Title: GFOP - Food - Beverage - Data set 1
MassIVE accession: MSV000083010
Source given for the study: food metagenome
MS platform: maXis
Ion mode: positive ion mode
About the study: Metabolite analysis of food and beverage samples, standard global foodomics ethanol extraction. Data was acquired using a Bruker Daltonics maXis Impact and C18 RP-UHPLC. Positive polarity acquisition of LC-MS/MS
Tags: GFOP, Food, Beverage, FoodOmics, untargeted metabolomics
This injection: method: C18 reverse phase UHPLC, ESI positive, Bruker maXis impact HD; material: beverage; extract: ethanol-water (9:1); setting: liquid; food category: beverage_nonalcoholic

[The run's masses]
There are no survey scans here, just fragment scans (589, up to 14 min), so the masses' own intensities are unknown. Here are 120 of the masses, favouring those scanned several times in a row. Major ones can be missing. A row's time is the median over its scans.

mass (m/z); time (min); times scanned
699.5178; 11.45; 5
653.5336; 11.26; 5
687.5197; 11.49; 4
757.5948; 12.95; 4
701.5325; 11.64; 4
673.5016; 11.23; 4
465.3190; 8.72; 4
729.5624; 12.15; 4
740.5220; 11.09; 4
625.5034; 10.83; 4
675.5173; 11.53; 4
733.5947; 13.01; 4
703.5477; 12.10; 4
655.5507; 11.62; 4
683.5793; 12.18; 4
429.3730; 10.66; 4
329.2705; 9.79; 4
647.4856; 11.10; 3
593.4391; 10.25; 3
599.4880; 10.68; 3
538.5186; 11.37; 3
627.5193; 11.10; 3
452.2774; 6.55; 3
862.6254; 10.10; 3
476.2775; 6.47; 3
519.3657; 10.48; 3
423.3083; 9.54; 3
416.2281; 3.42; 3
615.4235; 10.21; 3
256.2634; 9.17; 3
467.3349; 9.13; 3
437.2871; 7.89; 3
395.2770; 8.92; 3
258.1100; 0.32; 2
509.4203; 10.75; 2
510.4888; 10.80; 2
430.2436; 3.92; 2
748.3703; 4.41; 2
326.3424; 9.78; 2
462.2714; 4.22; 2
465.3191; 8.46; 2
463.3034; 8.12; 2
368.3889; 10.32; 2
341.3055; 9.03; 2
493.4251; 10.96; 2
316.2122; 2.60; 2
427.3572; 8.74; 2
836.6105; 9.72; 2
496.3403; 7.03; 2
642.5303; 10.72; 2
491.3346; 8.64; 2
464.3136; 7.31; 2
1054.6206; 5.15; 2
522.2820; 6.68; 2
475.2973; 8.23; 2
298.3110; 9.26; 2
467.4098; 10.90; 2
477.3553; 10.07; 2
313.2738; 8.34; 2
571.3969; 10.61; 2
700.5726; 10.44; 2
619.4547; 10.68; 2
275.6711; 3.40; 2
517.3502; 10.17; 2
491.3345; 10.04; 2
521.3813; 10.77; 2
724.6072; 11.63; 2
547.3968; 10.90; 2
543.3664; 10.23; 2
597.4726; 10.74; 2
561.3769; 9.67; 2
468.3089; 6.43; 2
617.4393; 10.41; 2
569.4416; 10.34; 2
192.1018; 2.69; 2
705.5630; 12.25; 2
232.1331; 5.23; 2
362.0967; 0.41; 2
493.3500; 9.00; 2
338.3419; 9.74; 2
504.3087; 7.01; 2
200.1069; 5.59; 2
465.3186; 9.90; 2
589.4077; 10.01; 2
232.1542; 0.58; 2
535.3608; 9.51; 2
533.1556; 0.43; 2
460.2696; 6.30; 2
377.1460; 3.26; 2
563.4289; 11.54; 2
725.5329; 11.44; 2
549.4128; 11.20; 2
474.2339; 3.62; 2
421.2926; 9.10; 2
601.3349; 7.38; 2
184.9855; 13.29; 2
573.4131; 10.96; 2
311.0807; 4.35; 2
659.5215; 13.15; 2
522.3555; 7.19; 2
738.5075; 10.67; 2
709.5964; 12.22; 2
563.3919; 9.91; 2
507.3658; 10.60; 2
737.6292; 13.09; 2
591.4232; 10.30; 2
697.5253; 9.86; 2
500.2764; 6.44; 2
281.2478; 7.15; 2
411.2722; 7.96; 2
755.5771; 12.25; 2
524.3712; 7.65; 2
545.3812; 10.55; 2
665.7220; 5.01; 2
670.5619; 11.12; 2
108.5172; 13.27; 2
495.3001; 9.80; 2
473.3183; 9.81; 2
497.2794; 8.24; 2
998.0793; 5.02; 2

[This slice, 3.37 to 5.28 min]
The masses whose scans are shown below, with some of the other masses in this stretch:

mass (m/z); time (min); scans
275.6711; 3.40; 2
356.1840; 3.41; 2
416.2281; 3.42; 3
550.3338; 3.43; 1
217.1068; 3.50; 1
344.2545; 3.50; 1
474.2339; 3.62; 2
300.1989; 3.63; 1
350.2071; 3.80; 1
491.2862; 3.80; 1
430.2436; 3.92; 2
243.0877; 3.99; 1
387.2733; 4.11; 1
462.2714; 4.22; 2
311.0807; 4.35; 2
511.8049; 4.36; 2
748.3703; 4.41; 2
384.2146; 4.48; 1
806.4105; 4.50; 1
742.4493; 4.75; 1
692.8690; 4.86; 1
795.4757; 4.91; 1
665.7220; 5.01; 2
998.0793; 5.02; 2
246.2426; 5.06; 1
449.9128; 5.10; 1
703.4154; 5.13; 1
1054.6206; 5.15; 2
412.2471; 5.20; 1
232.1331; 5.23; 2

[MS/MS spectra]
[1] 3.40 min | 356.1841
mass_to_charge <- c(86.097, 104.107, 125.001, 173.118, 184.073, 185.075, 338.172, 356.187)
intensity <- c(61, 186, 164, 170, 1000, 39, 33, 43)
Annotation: Probably LPC 6:0, C14H30NO7P, as [M+H]+.
Peak formulas, by exact mass:
- m/z 86.097 C5H12N+
- m/z 104.107 C5H14NO+
- m/z 184.073 C5H15NO4P+

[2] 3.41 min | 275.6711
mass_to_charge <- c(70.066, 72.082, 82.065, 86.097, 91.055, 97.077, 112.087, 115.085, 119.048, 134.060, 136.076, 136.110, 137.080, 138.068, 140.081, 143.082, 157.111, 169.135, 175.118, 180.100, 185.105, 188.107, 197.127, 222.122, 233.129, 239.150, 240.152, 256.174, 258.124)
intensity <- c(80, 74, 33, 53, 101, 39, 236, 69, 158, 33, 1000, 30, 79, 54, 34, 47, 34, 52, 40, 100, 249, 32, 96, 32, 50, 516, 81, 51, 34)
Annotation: Low-mass fragments fit 70.066 C4H8N+.

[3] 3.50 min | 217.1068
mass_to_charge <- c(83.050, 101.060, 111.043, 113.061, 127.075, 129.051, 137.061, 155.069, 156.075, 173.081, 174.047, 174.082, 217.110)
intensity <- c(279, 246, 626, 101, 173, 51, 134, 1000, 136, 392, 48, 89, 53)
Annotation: Tentatively Lactone G (AA-DEG), O=C1CCCCC(=O)OCCOCCO1 (C10H16O5, [M+H]+).
Candidates for C10H16O5 [M+H]+, with the chance of each:
- 0.61 Lactone G (AA-DEG), O=C1CCCCC(=O)OCCOCCO1
- 0.39 none of these
Peak formulas, by exact mass:
- m/z 101.060 C5H9O2+
- m/z 111.043 C6H7O2+
- m/z 127.075 C7H11O2+
- m/z 155.069 C8H11O3+
- m/z 173.081 C8H13O4+

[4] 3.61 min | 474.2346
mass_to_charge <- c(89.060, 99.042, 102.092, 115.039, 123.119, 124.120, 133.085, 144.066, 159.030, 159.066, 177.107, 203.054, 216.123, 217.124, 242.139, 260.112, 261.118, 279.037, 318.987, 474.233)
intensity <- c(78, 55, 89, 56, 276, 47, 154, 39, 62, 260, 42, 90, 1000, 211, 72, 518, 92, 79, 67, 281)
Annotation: Low-mass fragments fit 159.066 C8H7N4+, 115.039 C5H7O3+.

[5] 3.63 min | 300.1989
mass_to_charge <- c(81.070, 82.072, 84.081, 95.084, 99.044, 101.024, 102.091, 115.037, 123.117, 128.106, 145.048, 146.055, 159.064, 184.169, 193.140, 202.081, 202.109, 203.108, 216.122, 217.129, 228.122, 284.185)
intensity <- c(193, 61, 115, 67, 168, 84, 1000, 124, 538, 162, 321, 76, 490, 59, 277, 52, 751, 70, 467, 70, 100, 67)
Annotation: Probably not a sample metabolite as such: magnesium adduct ion, MgC12H31NO4Na+.

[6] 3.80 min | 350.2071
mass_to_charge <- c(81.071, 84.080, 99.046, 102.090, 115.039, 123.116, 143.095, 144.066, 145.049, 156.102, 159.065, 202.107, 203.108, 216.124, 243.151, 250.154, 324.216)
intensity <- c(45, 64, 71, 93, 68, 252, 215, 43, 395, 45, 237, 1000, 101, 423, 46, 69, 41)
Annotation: C18H28N3O4+; most likely C18H27N3O4 as [M+H]+. No structure assigned. A better scan would help confirm this.
Candidates for C18H27N3O4 [M+H]+, with the chance of each:
- 0.05 Leu-Ala-Phe, CC(C)CC(N)C(=O)NC(C)C(=O)NC(Cc1ccccc1)C(=O)O
- 0.05 Ile-Ala-Phe, CCC(C)C(N)C(=O)NC(C)C(=O)NC(Cc1ccccc1)C(=O)O
- 0.90 none of these
Peak formulas, by exact mass:
- m/z 84.080 C5H10N+
- m/z 102.090 C5H12NO+
- m/z 115.039 C5H7O3+
- m/z 123.116 C9H15+
- m/z 144.066 C6H10NO3+
- m/z 145.049 C6H9O4+
- m/z 156.102 C8H14NO2+
- m/z 159.065 C7H11O4+
- m/z 202.107 C9H16NO4+
- m/z 250.154 C13H20N3O2+

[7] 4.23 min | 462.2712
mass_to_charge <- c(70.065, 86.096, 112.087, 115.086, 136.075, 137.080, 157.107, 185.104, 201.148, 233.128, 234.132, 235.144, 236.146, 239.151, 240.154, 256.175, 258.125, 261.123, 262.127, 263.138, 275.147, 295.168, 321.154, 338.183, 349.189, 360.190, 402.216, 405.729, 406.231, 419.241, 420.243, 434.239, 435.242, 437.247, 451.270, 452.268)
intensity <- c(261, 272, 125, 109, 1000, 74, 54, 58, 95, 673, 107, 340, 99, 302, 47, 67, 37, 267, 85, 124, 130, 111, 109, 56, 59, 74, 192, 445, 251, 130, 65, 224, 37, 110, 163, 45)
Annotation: Losses from the precursor: C2H4 to 434.239. Low-mass fragments fit 136.075 C8H10NO+, 115.086 C5H11N2O+, 86.096 C5H12N+, 70.065 C4H8N+.

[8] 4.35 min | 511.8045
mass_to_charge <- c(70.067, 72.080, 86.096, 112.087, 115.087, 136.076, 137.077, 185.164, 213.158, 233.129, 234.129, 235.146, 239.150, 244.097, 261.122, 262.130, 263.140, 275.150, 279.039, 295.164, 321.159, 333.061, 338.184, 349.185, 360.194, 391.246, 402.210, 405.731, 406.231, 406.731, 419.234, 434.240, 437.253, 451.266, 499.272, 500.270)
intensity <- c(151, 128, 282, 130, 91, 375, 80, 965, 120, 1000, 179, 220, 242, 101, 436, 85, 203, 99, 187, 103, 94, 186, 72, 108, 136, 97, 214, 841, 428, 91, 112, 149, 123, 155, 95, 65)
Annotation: Low-mass fragments fit 136.076 C8H10NO+, 115.087 C5H11N2O+, 86.096 C5H12N+, 72.080 C4H10N+.

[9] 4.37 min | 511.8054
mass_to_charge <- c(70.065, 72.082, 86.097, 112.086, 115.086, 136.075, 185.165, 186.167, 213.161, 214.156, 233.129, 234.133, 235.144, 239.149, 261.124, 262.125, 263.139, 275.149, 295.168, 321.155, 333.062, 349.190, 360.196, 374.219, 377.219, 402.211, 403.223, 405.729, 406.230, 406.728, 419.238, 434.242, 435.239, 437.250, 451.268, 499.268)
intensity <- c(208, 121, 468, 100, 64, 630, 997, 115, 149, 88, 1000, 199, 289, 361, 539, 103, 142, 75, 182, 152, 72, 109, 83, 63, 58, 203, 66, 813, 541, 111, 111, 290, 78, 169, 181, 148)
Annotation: Low-mass fragments fit 115.086 C5H11N2O+, 70.065 C4H8N+.

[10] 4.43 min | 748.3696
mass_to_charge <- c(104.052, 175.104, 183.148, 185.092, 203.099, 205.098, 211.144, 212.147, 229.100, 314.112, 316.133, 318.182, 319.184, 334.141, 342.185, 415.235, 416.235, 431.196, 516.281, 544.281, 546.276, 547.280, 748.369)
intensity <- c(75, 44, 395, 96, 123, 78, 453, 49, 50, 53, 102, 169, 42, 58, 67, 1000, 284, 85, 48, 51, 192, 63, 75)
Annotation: Tentatively CSCCC(NC(=O)C(NC(=O)C(N)C(C)O)C(C)O)C(=O)N1CCCC1C(=O)NC(CC(C)C)C(=O)NC(Cc1c[nH]c2ccccc12)C(=O)O or a related isomer (C35H53N7O9S, [M+H]+). Class: Carboxylic acids and derivatives.
Peak formulas, by exact mass:
- m/z 104.052 C4H10NS+
- m/z 185.092 C8H13N2O3+
- m/z 211.144 C11H19N2O2+
- m/z 334.141 C17H16N7O+
- m/z 546.276 C32H40N3O3S+
- m/z 748.369 C35H54N7O9S+ precursor

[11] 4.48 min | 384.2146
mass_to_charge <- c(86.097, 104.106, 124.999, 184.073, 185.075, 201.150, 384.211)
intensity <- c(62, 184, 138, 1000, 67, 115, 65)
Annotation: Tentatively the lipid LPC 8:0 (C16H34NO7P, [M+H]+).
Peak formulas, by exact mass:
- m/z 86.097 C5H12N+
- m/z 104.106 C5H14NO+
- m/z 124.999 C2H6O4P+
- m/z 184.073 C5H15NO4P+
- m/z 384.211 C16H35NO7P+ precursor

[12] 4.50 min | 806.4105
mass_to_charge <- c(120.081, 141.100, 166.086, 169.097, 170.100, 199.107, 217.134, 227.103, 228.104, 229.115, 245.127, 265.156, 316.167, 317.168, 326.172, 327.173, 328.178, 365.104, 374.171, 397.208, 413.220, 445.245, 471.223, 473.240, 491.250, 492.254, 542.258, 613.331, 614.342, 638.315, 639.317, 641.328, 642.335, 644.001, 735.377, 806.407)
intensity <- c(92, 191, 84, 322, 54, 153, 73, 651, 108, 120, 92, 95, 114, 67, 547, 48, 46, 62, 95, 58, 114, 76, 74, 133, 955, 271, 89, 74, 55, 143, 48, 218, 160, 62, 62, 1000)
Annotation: Likely CC(N)C(=O)N1CCCC1C(=O)NC(Cc1ccccc1)C(=O)N1CCCC1C(=O)NC(CCC(=O)O)C(=O)NC(C(=O)NC(Cc1ccccc1)C(=O)O)C(C)C or a close isomer (C41H55N7O10, [M+H]+). Class: Carboxylic acids and derivatives.
Peak formulas, by exact mass:
- m/z 120.081 C8H10N+
- m/z 166.086 C9H12NO2+
- m/z 169.097 C8H13N2O2+
- m/z 199.107 C9H15N2O3+
- m/z 217.134 C13H17N2O+
- m/z 227.103 C11H11N6+
- m/z 326.172 C16H20N7O+
- m/z 397.208 C18H29N4O6+
- m/z 445.245 C23H33N4O5+
- m/z 491.250 C24H35N4O7+
- m/z 542.258 C27H36N5O7+
- m/z 641.328 C32H45N6O8+
- m/z 642.335 C32H46N6O8+•
- m/z 806.407 C41H56N7O10+ precursor

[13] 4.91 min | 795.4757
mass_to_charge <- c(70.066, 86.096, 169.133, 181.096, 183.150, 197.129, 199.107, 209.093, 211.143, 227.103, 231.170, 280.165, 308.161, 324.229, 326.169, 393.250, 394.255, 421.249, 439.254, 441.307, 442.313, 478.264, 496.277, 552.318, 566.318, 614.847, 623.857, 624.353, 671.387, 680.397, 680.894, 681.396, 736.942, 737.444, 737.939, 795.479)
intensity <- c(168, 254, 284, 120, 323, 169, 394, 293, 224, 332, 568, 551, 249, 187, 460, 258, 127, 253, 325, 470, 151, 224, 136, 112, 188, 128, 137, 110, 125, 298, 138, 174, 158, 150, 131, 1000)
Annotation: Low-mass fragments fit 169.133 C9H17N2O+, 86.096 C5H12N+.

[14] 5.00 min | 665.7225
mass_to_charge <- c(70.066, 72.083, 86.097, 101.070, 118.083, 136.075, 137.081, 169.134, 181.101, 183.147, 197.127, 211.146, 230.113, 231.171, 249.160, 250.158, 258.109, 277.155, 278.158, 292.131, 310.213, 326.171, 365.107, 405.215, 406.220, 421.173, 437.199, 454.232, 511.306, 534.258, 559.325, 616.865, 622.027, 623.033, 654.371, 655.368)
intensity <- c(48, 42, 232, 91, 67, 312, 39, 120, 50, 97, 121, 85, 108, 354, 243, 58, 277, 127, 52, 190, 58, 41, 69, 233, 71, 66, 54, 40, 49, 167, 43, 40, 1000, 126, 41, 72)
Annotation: Low-mass fragments fit 169.134 C9H17N2O+, 136.075 C8H10NO+, 101.070 C4H9N2O+, 86.097 C5H12N+.

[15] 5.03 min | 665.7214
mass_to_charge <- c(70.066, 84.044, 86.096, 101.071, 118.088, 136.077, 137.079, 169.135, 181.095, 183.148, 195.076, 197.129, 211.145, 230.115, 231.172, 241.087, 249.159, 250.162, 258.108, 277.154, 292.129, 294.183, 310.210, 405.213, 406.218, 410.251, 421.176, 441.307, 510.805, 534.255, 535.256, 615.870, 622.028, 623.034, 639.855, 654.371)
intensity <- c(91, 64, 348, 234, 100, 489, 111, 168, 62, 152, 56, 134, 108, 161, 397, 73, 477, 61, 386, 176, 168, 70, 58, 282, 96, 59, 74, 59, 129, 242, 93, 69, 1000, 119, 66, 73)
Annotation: Low-mass fragments fit 101.071 C4H9N2O+, 86.096 C5H12N+, 84.044 C4H6NO+.

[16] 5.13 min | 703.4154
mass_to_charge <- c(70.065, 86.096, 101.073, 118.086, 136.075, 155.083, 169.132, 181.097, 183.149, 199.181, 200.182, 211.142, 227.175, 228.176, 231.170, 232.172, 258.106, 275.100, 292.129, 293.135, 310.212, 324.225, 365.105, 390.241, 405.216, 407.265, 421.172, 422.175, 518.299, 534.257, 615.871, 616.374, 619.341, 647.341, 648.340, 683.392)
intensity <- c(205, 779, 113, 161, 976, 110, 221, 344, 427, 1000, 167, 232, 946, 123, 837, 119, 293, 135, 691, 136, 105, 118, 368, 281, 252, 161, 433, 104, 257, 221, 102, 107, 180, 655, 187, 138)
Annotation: Low-mass fragments fit 118.086 C5H12NO2+, 86.096 C5H12N+, 70.065 C4H8N+.

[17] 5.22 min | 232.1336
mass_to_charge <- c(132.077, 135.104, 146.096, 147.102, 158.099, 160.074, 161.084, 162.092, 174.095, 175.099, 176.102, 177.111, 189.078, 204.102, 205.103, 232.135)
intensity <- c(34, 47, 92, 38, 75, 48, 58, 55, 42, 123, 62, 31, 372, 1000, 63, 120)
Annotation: C14H18NO2+; most likely C14H17NO2 as [M+H]+. No structure assigned.
Candidates for C14H17NO2 [M+H]+, with the chance of each:
- 0.14 6-ethoxy-2,2,4-trimethylquinolin-8-one, CCOC1=CC(=O)C2=NC(C)(C)C=C(C)C2=C1
- 0.86 none of these
Peak formulas, by exact mass:
- m/z 146.096 C10H12N+
- m/z 175.099 C11H13NO+•
- m/z 189.078 C11H11NO2+•
- m/z 204.102 C12H14NO2+
- m/z 232.135 C14H18NO2+ precursor

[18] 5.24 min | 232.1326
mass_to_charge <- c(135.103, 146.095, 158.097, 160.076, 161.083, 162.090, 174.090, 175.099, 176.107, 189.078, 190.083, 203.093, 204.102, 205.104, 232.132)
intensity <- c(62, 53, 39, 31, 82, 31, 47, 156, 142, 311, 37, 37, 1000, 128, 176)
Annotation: C14H18NO2+; most likely C14H17NO2 as [M+H]+. No structure assigned.
Candidates for C14H17NO2 [M+H]+, with the chance of each:
- 0.14 6-ethoxy-2,2,4-trimethylquinolin-8-one, CCOC1=CC(=O)C2=NC(C)(C)C=C(C)C2=C1
- 0.86 none of these
Peak formulas, by exact mass:
- m/z 174.090 C11H12NO+
- m/z 175.099 C11H13NO+•
- m/z 176.107 C11H14NO+
- m/z 189.078 C11H11NO2+•
- m/z 204.102 C12H14NO2+
- m/z 232.132 C14H18NO2+ precursor

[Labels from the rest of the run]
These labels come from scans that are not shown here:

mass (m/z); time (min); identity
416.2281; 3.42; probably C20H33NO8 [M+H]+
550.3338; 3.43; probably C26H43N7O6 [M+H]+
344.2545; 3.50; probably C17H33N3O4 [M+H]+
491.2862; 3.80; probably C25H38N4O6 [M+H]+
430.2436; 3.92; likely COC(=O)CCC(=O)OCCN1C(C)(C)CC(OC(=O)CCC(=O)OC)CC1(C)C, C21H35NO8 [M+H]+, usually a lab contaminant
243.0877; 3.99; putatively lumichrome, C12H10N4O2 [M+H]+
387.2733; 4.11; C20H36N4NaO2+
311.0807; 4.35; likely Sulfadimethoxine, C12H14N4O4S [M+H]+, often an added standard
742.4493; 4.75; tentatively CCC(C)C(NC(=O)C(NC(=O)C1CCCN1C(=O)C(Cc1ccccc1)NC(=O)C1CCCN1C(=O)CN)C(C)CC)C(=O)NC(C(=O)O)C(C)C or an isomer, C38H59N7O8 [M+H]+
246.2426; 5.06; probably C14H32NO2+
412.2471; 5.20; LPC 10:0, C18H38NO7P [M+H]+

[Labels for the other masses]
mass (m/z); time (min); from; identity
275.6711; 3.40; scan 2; unlabelled
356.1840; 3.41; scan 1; likely LPC 6:0, C14H30NO7P [M+H]+
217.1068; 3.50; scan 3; tentatively Lactone G (AA-DEG), C10H16O5 [M+H]+, usually a lab contaminant
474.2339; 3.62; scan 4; unlabelled
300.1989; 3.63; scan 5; probably a magnesium adduct ion
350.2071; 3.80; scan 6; probably C18H27N3O4 [M+H]+
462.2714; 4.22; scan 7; unlabelled
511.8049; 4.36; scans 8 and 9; unlabelled
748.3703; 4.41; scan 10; tentatively CSCCC(NC(=O)C(NC(=O)C(N)C(C)O)C(C)O)C(=O)N1CCCC1C(=O)NC(CC(C)C)C(=O)NC(Cc1c[nH]c2ccccc12)C(=O)O or an isomer, C35H53N7O9S [M+H]+
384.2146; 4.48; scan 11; tentatively LPC 8:0, C16H34NO7P [M+H]+
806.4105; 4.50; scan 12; likely CC(N)C(=O)N1CCCC1C(=O)NC(Cc1ccccc1)C(=O)N1CCCC1C(=O)NC(CCC(=O)O)C(=O)NC(C(=O)NC(Cc1ccccc1)C(=O)O)C(C)C or an isomer, C41H55N7O10 [M+H]+
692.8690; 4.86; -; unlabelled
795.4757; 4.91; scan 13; unlabelled
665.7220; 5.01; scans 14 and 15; unlabelled
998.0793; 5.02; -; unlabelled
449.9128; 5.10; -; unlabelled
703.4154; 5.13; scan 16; unlabelled
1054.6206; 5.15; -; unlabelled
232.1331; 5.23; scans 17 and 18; probably C14H17NO2 [M+H]+